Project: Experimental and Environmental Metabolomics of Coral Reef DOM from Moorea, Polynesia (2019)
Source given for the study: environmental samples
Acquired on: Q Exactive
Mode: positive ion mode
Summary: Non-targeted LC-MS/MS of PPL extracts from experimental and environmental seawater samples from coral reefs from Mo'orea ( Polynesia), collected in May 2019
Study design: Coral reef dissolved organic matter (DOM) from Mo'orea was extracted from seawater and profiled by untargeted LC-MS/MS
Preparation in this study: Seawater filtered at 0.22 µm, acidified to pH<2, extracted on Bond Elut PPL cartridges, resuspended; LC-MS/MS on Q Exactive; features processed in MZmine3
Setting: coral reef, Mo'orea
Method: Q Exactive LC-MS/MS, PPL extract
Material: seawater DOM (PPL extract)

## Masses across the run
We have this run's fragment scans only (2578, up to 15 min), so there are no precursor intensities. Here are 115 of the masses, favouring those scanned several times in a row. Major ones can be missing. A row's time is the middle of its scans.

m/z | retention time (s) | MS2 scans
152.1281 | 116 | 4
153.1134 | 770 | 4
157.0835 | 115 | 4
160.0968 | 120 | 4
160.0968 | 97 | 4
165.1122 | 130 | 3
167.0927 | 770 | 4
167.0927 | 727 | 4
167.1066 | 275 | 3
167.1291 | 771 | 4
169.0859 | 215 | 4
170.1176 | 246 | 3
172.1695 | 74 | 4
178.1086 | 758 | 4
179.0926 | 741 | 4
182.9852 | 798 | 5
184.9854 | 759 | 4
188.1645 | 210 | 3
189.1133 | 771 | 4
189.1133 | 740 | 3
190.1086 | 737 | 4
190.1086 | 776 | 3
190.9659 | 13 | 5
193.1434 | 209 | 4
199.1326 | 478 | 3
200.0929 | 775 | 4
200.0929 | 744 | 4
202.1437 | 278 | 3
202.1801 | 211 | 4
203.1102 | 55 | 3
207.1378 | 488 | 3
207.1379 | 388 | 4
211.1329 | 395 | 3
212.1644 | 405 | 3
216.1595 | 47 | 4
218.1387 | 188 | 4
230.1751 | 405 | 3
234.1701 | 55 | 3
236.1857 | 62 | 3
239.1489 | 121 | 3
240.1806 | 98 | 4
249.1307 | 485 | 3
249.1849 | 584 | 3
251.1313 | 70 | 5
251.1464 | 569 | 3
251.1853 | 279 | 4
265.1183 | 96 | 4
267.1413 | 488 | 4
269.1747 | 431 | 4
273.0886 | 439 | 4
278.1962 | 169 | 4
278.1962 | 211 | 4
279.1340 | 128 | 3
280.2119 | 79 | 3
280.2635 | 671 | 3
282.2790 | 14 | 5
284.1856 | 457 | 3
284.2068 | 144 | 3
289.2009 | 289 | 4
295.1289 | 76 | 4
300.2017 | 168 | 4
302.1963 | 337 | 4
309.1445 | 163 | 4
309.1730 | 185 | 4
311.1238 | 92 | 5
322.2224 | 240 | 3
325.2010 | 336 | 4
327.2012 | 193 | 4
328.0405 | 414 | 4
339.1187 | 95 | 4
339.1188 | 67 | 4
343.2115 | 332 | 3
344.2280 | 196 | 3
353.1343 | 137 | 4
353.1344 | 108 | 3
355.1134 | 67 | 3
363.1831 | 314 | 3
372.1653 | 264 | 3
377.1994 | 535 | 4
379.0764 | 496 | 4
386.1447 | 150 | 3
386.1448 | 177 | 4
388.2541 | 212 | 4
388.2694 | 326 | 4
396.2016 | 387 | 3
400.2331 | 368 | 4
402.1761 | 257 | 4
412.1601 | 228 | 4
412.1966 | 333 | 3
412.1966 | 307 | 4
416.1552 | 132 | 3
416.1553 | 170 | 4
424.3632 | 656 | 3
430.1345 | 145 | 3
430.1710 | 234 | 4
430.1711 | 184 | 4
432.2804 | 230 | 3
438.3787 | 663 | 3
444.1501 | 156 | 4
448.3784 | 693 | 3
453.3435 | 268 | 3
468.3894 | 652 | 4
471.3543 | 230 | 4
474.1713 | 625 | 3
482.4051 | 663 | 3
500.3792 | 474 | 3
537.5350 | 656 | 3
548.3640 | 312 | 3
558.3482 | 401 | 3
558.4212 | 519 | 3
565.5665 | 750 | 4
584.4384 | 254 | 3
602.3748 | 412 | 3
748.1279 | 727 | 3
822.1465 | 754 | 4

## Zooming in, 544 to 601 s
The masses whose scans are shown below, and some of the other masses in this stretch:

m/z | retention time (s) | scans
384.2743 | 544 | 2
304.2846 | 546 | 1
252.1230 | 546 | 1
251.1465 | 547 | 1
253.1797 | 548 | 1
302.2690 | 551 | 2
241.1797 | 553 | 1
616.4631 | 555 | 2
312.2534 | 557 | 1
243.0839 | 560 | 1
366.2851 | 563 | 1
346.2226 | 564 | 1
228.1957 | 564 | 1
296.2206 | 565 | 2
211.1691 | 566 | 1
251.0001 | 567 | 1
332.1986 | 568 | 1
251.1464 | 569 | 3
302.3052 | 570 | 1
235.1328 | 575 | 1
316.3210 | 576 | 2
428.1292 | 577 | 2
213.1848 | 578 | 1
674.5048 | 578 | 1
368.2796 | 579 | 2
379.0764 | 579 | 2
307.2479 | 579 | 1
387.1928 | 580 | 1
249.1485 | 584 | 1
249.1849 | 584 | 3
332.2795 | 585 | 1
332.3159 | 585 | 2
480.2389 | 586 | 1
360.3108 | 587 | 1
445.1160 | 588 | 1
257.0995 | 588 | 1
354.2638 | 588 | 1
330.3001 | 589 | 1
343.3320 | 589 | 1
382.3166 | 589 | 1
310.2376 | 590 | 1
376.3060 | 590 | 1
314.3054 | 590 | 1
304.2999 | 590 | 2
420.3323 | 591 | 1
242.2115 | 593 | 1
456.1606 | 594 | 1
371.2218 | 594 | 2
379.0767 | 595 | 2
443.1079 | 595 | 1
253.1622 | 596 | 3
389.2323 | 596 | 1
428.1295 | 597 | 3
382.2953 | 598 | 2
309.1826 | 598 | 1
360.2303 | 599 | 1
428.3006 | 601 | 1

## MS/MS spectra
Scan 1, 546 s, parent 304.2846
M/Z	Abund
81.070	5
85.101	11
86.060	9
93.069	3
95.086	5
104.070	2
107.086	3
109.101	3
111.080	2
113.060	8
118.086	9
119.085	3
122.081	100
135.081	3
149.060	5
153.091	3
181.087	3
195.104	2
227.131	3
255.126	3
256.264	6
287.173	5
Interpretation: Ranked ion formulas (unconfirmed): C17H38NO3+ 0.76. Assuming C17H38NO3+: assigned ions: 256.264 C16H34NO+, 122.081 C4H12NO3+, 118.086 C5H12NO2+, 113.060 C6H9O2+, 95.086 C7H11+, 86.060 C4H8NO+, 85.101 C6H13+, 81.070 C6H9+. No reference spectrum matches.

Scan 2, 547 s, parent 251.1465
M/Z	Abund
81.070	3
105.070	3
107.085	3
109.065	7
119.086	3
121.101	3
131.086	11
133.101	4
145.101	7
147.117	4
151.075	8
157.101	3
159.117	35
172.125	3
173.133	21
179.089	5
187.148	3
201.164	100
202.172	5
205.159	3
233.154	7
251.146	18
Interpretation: Tentative composition C15H23OS+. Another ion of the same compound would help confirm this.
Annotated peaks: 109.065: C7H9O+ (loss of C8H14S); 131.086: C10H11+ (loss of C5H12OS); 133.101: C10H13+ (loss of C5H10OS); 145.101: C11H13+ (loss of C4H10OS); 147.117: C11H15+ (loss of C4H8OS); 159.117: C12H15+ (loss of C3H8OS); 173.133: C13H17+ (loss of C2H6OS); 179.089: C11H15S+ (loss of C4H8O); 201.164: C15H21+ (loss of H2OS); 251.146: precursor

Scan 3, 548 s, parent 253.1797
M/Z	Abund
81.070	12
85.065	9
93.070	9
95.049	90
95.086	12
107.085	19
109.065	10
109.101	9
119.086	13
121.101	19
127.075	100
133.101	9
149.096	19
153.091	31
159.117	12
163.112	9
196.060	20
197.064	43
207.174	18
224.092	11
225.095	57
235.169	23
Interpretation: C15H25O3+; most likely C15H24O3 as [M+H]+. No structure assigned.
Annotated peaks: 81.070: C6H9+ (loss of C9H16O3); 85.065: C5H9O+ (loss of C10H16O2); 93.070: C7H9+ (loss of C8H16O3); 95.049: C6H7O+ (loss of C9H18O2); 95.086: C7H11+ (loss of C8H14O3); 107.085: C8H11+ (loss of C7H14O3); 109.065: C7H9O+ (loss of C8H16O2); 109.101: C8H13+ (loss of C7H12O3); 119.086: C9H11+ (loss of C6H14O3); 127.075: C7H11O2+ (loss of C8H14O); 133.101: C10H13+ (loss of C5H12O3); 149.096: C10H13O+ (loss of C5H12O2); 153.091: C9H13O2+ (loss of C6H12O); 159.117: C12H15+; 163.112: C11H15O+ (loss of C4H10O2); 207.174: C14H23O+ (loss of CH2O2); 235.169: C15H23O2+ (loss of H2O)

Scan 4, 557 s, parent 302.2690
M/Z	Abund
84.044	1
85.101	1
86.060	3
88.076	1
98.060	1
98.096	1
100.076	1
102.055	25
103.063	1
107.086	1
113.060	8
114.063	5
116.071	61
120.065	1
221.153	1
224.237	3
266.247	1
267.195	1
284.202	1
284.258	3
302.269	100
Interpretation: [M+H]+ of C17H35NO3; probably CCCCCCCCCCCCCNC(C(=O)O)C(C)O or a near isomer.
Annotated peaks: 86.060: C4H8NO+; 102.055: C4H8NO2+; 113.060: C6H9O2+; 116.071: C5H10NO2+ (loss of C12H26O); 224.237: C15H30N+ (loss of C2H6O3); 284.258: C17H34NO2+ (loss of H2O); 302.269: precursor

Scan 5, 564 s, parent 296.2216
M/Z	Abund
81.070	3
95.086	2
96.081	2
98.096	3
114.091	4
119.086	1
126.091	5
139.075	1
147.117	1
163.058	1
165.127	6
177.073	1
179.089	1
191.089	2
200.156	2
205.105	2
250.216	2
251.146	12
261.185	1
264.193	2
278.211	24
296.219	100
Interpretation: Losses from the precursor: H2O to 278.211. By mass alone: 165.127 C11H17O+, 126.091 C7H12NO+, 114.091 C6H12NO+, 98.096 C6H12N+, 96.081 C6H10N+, 95.086 C7H11+, 81.070 C6H9+. No confident formula. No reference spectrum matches.

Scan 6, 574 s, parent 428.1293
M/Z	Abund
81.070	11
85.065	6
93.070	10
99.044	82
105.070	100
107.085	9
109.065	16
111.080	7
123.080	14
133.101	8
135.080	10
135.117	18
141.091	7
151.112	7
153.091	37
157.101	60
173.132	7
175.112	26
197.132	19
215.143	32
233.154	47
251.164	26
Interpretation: By mass alone: 173.132 C13H17+, 157.101 C12H13+, 153.091 C9H13O2+, 151.112 C10H15O+, 141.091 C8H13O2+, 135.117 C10H15+, 135.080 C9H11O+, 133.101 C10H13+, 123.080 C8H11O+, 111.080 C7H11O+, 109.065 C7H9O+, 107.085 C8H11+, 105.070 C8H9+, 99.044 C5H7O2+, 93.070 C7H9+, 85.065 C5H9O+, 81.070 C6H9+. Ranked ion formulas (unconfirmed): C17H22N3O10+ 0.17. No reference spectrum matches.

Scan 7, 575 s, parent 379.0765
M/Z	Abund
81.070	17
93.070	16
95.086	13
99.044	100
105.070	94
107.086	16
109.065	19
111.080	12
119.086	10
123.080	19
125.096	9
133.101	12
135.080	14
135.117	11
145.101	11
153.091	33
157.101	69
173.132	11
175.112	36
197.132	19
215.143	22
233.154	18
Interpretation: By mass alone: 173.132 C13H17+, 157.101 C12H13+, 153.091 C9H13O2+, 145.101 C11H13+, 135.117 C10H15+, 135.080 C9H11O+, 133.101 C10H13+, 125.096 C8H13O+, 123.080 C8H11O+, 119.086 C9H11+, 111.080 C7H11O+, 109.065 C7H9O+, 107.086 C8H11+, 105.070 C8H9+, 99.044 C5H7O2+, 95.086 C7H11+, 93.070 C7H9+, 81.070 C6H9+. Ranked ion formulas (unconfirmed): C19H20ClO4S+ 0.12; C16H15N2O9+ 0.09. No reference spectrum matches.

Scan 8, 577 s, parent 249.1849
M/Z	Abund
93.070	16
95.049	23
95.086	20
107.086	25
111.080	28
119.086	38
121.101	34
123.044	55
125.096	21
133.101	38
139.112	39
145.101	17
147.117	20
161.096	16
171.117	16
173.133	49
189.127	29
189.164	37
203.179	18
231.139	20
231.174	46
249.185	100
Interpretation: Composition C16H25O2+; not identified further. This scan alone may not settle the call.
Annotated peaks: 93.070: C7H9+ (loss of C9H16O2); 95.049: C6H7O+ (loss of C10H18O); 95.086: C7H11+ (loss of C9H14O2); 107.086: C8H11+ (loss of C8H14O2); 111.080: C7H11O+ (loss of C9H14O); 119.086: C9H11+ (loss of C7H14O2); 123.044: C7H7O2+ (loss of C9H18); 125.096: C8H13O+ (loss of C8H12O); 133.101: C10H13+ (loss of C6H12O2); 139.112: C9H15O+ (loss of C7H10O); 145.101: C11H13+ (loss of C5H12O2); 147.117: C11H15+ (loss of C5H10O2); 161.096: C11H13O+ (loss of C5H12O); 171.117: C13H15+; 173.133: C13H17+ (loss of C3H8O2); 189.127: C13H17O+ (loss of C3H8O); 189.164: C14H21+ (loss of C2H4O2); 203.179: C15H23+ (loss of CH2O2); 231.174: C16H23O+ (loss of H2O); 249.185: precursor

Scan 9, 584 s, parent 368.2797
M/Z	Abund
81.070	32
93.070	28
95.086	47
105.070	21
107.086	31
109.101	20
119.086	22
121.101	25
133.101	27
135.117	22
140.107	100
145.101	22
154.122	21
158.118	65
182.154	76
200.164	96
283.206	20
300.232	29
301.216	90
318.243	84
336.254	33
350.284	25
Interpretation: Composition C21H38NO4+; not identified further.
Annotated peaks: 81.070: C6H9+; 93.070: C7H9+; 95.086: C7H11+; 105.070: C8H9+; 107.086: C8H11+; 109.101: C8H13+; 119.086: C9H11+; 133.101: C10H13+; 135.117: C10H15+; 140.107: C8H14NO+; 145.101: C11H13+; 154.122: C9H16NO+; 158.118: C8H16NO2+; 182.154: C11H20NO+ (loss of C10H18O3); 200.164: C11H22NO2+ (loss of C10H16O2); 283.206: C20H27O+; 300.232: C20H30NO+; 301.216: C20H29O2+; 318.243: C20H32NO2+; 336.254: C20H34NO3+ (loss of CH4O)

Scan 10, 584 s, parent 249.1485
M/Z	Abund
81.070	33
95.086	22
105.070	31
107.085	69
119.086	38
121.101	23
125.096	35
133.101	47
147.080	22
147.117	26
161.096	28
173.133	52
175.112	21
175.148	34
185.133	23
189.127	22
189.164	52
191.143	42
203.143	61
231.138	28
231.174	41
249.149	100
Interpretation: C15H21O3+; most likely C15H20O3 as [M+H]+. No structure assigned. Likely class: Prenol lipids.
Annotated peaks: 81.070: C6H9+ (loss of C9H12O3); 95.086: C7H11+ (loss of C8H10O3); 105.070: C8H9+ (loss of C7H12O3); 107.085: C8H11+ (loss of C7H10O3); 119.086: C9H11+ (loss of C6H10O3); 125.096: C8H13O+ (loss of C7H8O2); 133.101: C10H13+ (loss of C5H8O3); 147.080: C10H11O+ (loss of C5H10O2); 147.117: C11H15+ (loss of C4H6O3); 161.096: C11H13O+ (loss of C4H8O2); 173.133: C13H17+ (loss of C2H4O3); 175.112: C12H15O+ (loss of C3H6O2); 175.148: C13H19+ (loss of C2H2O3); 185.133: C14H17+ (loss of CH2O2 + H2O); 189.127: C13H17O+ (loss of C2H4O2); 191.143: C13H19O+ (loss of C2H2O2); 203.143: C14H19O+ (loss of CH2O2); 231.138: C15H19O2+ (loss of H2O); 249.149: precursor

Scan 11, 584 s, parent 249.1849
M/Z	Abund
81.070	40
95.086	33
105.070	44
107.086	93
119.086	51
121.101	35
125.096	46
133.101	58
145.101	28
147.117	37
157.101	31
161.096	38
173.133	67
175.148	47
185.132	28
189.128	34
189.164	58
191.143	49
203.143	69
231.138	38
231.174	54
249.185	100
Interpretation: Composition C16H25O2+; not identified further.
Annotated peaks: 81.070: C6H9+ (loss of C10H16O2); 95.086: C7H11+ (loss of C9H14O2); 105.070: C8H9+ (loss of C8H16O2); 107.086: C8H11+ (loss of C8H14O2); 119.086: C9H11+ (loss of C7H14O2); 125.096: C8H13O+ (loss of C8H12O); 133.101: C10H13+ (loss of C6H12O2); 145.101: C11H13+ (loss of C5H12O2); 147.117: C11H15+ (loss of C5H10O2); 161.096: C11H13O+ (loss of C5H12O); 173.133: C13H17+ (loss of C3H8O2); 175.148: C13H19+ (loss of C3H6O2); 185.132: C14H17+; 189.128: C13H17O+ (loss of C3H8O); 189.164: C14H21+ (loss of C2H4O2); 191.143: C13H19O+ (loss of C3H6O); 203.143: C14H19O+ (loss of C2H6O); 231.174: C16H23O+ (loss of H2O); 249.185: precursor

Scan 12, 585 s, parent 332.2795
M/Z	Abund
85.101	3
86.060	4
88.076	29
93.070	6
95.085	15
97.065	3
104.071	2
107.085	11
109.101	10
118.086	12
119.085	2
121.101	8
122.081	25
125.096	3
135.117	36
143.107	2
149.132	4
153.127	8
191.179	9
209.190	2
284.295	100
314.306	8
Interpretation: Tentative composition C18H38NO4+.
Annotated peaks: 93.070: C7H9+; 95.085: C7H11+; 107.085: C8H11+; 109.101: C8H13+; 135.117: C10H15+; 149.132: C11H17+; 153.127: C10H17O+

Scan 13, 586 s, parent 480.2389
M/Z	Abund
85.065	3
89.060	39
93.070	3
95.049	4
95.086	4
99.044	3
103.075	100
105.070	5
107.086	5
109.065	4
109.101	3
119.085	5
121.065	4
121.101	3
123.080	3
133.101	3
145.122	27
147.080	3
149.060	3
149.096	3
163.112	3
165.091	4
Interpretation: By mass alone: 145.122 C8H17O2+, 103.075 C5H11O2+, 89.060 C4H9O2+. Often a marker: 89.060 (polyethylene glycol unit); isomers are possible. Ranked ion formulas (unconfirmed): C28H34NO6+ 0.26. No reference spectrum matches.

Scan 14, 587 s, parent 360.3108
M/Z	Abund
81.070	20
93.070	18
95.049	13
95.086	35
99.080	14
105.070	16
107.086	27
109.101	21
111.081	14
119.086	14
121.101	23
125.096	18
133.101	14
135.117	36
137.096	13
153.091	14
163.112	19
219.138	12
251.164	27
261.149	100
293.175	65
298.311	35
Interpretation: Tentative composition C20H42NO4+. This scan alone may not settle the call.
Annotated peaks: 81.070: C6H9+; 93.070: C7H9+; 95.049: C6H7O+; 95.086: C7H11+; 99.080: C6H11O+; 105.070: C8H9+; 107.086: C8H11+; 109.101: C8H13+; 111.081: C7H11O+; 119.086: C9H11+; 125.096: C8H13O+; 133.101: C10H13+; 135.117: C10H15+; 137.096: C9H13O+; 153.091: C9H13O2+; 163.112: C11H15O+; 298.311: C19H40NO+ (loss of CH2O3)

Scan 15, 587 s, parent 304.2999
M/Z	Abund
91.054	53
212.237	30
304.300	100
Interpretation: Benzododecinium, CCCCCCCCCCCC[N+](C)(C)Cc1ccccc1 or a close isomer (C21H38N, [M]+). Likely class: Benzene and substituted derivatives.
Annotated peaks: 91.054: C7H7+; 212.237: C14H30N+ (loss of C7H8); 304.300: precursor

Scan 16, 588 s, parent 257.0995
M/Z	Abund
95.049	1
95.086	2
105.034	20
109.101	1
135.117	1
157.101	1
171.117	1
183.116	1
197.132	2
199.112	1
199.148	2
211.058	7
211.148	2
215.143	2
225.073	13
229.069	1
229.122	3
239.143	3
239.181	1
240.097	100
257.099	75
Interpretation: C16H17OS+; most likely C16H16OS as [M+H]+. No structure assigned.
Chance of each structure for C16H16OS [M+H]+: 3-ethyl-8-methyl-6H-benzo[c]thiochromene 5-oxide, CCc1ccc2c(c1)S(=O)Cc1cc(C)ccc1-2, p=0.04; 2,9,9-trimethylthioxanthene 10-oxide, Cc1ccc2c(c1)C(C)(C)c1ccccc1S2=O, p=0.03; CCc1ccc2c(c1)S(=O)c1cc(CC)ccc1-2 (in silico), p=0.03; not listed, p=0.90
Annotated peaks: 105.034: C7H5O+ (loss of C9H12S); 211.058: C14H11S+ (loss of C2H6O); 225.073: C15H13S+ (loss of CH4O); 240.097: C16H16S+•; 257.099: precursor

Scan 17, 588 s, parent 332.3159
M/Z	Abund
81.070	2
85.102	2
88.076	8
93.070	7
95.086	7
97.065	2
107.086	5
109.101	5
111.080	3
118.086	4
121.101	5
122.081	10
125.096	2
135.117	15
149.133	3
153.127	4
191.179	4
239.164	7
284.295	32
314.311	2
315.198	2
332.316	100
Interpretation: Tentative composition C19H42NO3+. This scan alone may not settle the call.
Annotated peaks: 81.070: C6H9+; 85.102: C6H13+; 88.076: C4H10NO+; 93.070: C7H9+; 95.086: C7H11+; 97.065: C6H9O+; 107.086: C8H11+; 109.101: C8H13+; 111.080: C7H11O+; 118.086: C5H12NO2+; 122.081: C4H12NO3+; 125.096: C8H13O+; 135.117: C10H15+; 149.133: C11H17+; 153.127: C10H17O+; 284.295: C18H38NO+ (loss of CH4O2); 332.316: precursor

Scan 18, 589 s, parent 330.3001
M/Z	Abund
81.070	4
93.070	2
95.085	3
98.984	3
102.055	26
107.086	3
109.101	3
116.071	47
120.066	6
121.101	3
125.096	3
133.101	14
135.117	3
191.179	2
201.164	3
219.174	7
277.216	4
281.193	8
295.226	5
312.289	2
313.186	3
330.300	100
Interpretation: [M+H]+ of C19H39NO3; a weak lead is CCCCCCCCCCCCCCCNC(C(=O)O)C(C)O or something close to it.
Annotated peaks: 81.070: C6H9+; 93.070: C7H9+; 95.085: C7H11+; 102.055: C4H8NO2+; 107.086: C8H11+; 109.101: C8H13+; 116.071: C5H10NO2+; 120.066: C4H10NO3+; 125.096: C8H13O+; 133.101: C10H13+; 135.117: C10H15+; 330.300: precursor

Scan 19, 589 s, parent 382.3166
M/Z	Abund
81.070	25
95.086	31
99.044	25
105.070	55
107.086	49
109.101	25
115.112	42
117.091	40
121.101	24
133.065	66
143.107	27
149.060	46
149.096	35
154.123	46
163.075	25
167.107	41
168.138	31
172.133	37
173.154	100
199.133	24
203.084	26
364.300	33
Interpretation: By mass alone: 173.154 C10H21O2+, 172.133 C9H18NO2+, 168.138 C10H18NO+, 167.107 C10H15O2+, 154.123 C9H16NO+, 149.096 C10H13O+, 143.107 C8H15O2+, 117.091 C6H13O2+, 115.112 C7H15O+, 109.101 C8H13+, 107.086 C8H11+, 105.070 C8H9+, 99.044 C5H7O2+, 95.086 C7H11+, 81.070 C6H9+. No confident formula. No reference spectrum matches.

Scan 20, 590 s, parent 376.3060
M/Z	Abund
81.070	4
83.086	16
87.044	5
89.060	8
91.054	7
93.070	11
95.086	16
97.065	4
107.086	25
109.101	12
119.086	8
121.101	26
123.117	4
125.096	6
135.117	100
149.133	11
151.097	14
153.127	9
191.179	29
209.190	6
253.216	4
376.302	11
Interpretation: C20H42NO5+; most likely C20H38O5 as [M+NH4]+. No structure assigned.
Annotated peaks: 81.070: C6H9+; 83.086: C6H11+; 87.044: C4H7O2+; 91.054: C7H7+; 93.070: C7H9+; 95.086: C7H11+; 107.086: C8H11+; 109.101: C8H13+; 119.086: C9H11+; 125.096: C8H13O+; 135.117: C10H15+; 149.133: C11H17+; 151.097: C6H15O4+; 153.127: C10H17O+; 191.179: C14H23+; 376.302: precursor

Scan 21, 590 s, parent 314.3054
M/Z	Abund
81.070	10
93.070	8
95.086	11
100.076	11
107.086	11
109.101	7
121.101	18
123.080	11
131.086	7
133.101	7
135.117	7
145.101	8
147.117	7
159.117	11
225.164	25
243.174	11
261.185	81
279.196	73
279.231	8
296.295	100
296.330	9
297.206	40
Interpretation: C19H40NO2+; most likely C19H39NO2 as [M+H]+. No structure assigned.

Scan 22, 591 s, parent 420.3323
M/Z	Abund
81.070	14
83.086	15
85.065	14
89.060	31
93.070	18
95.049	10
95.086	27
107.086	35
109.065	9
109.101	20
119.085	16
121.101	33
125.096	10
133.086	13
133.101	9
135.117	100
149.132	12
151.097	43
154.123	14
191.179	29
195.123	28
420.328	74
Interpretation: Ranked ion formulas (unconfirmed): C22H46NO6+ 0.77. Assuming C22H46NO6+: assigned ions: 195.123 C8H19O5+, 191.179 C14H23+, 154.123 C9H16NO+, 151.097 C6H15O4+, 149.132 C11H17+, 135.117 C10H15+, 133.101 C10H13+, 125.096 C8H13O+, 119.085 C9H11+, 109.101 C8H13+, 109.065 C7H9O+, 107.086 C8H11+, 95.086 C7H11+, 95.049 C6H7O+, 93.070 C7H9+, 85.065 C5H9O+, 83.086 C6H11+, 81.070 C6H9+. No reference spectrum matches.

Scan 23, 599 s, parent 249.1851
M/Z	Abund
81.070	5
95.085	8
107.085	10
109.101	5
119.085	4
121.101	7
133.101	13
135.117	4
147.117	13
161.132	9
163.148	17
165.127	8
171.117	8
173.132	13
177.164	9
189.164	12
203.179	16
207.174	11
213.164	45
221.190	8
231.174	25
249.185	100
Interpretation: Composition C16H25O2+; not identified further.
Annotated peaks: 81.070: C6H9+ (loss of C10H16O2); 95.085: C7H11+ (loss of C9H14O2); 107.085: C8H11+ (loss of C8H14O2); 109.101: C8H13+ (loss of C8H12O2); 119.085: C9H11+ (loss of C7H14O2); 133.101: C10H13+ (loss of C6H12O2); 135.117: C10H15+ (loss of C6H10O2); 147.117: C11H15+ (loss of C5H10O2); 161.132: C12H17+ (loss of C4H8O2); 163.148: C12H19+ (loss of C4H6O2); 165.127: C11H17O+ (loss of C5H8O); 171.117: C13H15+; 173.132: C13H17+ (loss of C3H8O2); 177.164: C13H21+ (loss of C3H4O2); 189.164: C14H21+ (loss of C2H4O2); 203.179: C15H23+ (loss of CH2O2); 207.174: C14H23O+ (loss of C2H2O); 213.164: C16H21+ (loss of 2 H2O); 221.190: C15H25O+ (loss of CO); 231.174: C16H23O+ (loss of H2O); 249.185: precursor

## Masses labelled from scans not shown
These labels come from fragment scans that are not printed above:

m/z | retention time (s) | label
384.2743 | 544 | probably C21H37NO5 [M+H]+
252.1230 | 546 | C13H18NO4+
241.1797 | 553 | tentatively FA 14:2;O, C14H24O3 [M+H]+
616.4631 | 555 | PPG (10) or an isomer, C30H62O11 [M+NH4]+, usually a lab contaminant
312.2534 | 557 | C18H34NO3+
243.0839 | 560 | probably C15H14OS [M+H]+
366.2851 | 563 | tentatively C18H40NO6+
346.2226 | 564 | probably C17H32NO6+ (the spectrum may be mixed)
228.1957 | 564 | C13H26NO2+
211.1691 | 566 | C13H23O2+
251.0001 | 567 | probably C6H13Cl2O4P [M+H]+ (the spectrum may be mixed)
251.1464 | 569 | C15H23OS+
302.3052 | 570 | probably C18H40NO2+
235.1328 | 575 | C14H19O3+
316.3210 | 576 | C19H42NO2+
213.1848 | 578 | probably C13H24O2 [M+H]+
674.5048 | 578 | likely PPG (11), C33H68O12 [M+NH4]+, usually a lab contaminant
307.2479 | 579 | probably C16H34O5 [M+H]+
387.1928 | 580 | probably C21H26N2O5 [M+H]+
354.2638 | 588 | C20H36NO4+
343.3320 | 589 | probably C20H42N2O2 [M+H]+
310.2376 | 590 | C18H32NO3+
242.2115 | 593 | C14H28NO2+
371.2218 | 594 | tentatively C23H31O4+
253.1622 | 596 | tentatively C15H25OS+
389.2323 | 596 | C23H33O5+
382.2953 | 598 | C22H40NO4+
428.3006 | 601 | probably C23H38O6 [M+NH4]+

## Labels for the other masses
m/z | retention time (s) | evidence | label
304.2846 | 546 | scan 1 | unknown
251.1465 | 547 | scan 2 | tentatively C15H23OS+
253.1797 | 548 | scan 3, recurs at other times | probably C15H24O3 [M+H]+ (perhaps background, or a peak's tail)
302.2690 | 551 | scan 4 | likely CCCCCCCCCCCCCNC(C(=O)O)C(C)O or an isomer, C17H35NO3 [M+H]+
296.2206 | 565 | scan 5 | unknown
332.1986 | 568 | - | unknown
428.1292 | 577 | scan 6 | unknown
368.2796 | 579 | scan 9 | C21H38NO4+
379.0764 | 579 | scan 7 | unknown
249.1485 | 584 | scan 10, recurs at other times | probably C15H20O3 [M+H]+ (perhaps background, or a peak's tail)
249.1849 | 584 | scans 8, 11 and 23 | probably C16H25O2+
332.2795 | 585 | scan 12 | tentatively C18H38NO4+
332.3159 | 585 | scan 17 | tentatively C19H42NO3+
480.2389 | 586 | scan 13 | unknown
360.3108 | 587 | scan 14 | tentatively C20H42NO4+
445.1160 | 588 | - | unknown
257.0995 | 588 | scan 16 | probably C16H16OS [M+H]+
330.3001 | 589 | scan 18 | tentatively CCCCCCCCCCCCCCCNC(C(=O)O)C(C)O or an isomer, C19H39NO3 [M+H]+
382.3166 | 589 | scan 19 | unknown
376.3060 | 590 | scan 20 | probably C20H38O5 [M+NH4]+
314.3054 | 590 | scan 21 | probably C19H39NO2 [M+H]+
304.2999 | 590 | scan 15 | Benzododecinium or an isomer, C21H38N [M]+, usually a lab contaminant
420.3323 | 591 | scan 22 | unknown
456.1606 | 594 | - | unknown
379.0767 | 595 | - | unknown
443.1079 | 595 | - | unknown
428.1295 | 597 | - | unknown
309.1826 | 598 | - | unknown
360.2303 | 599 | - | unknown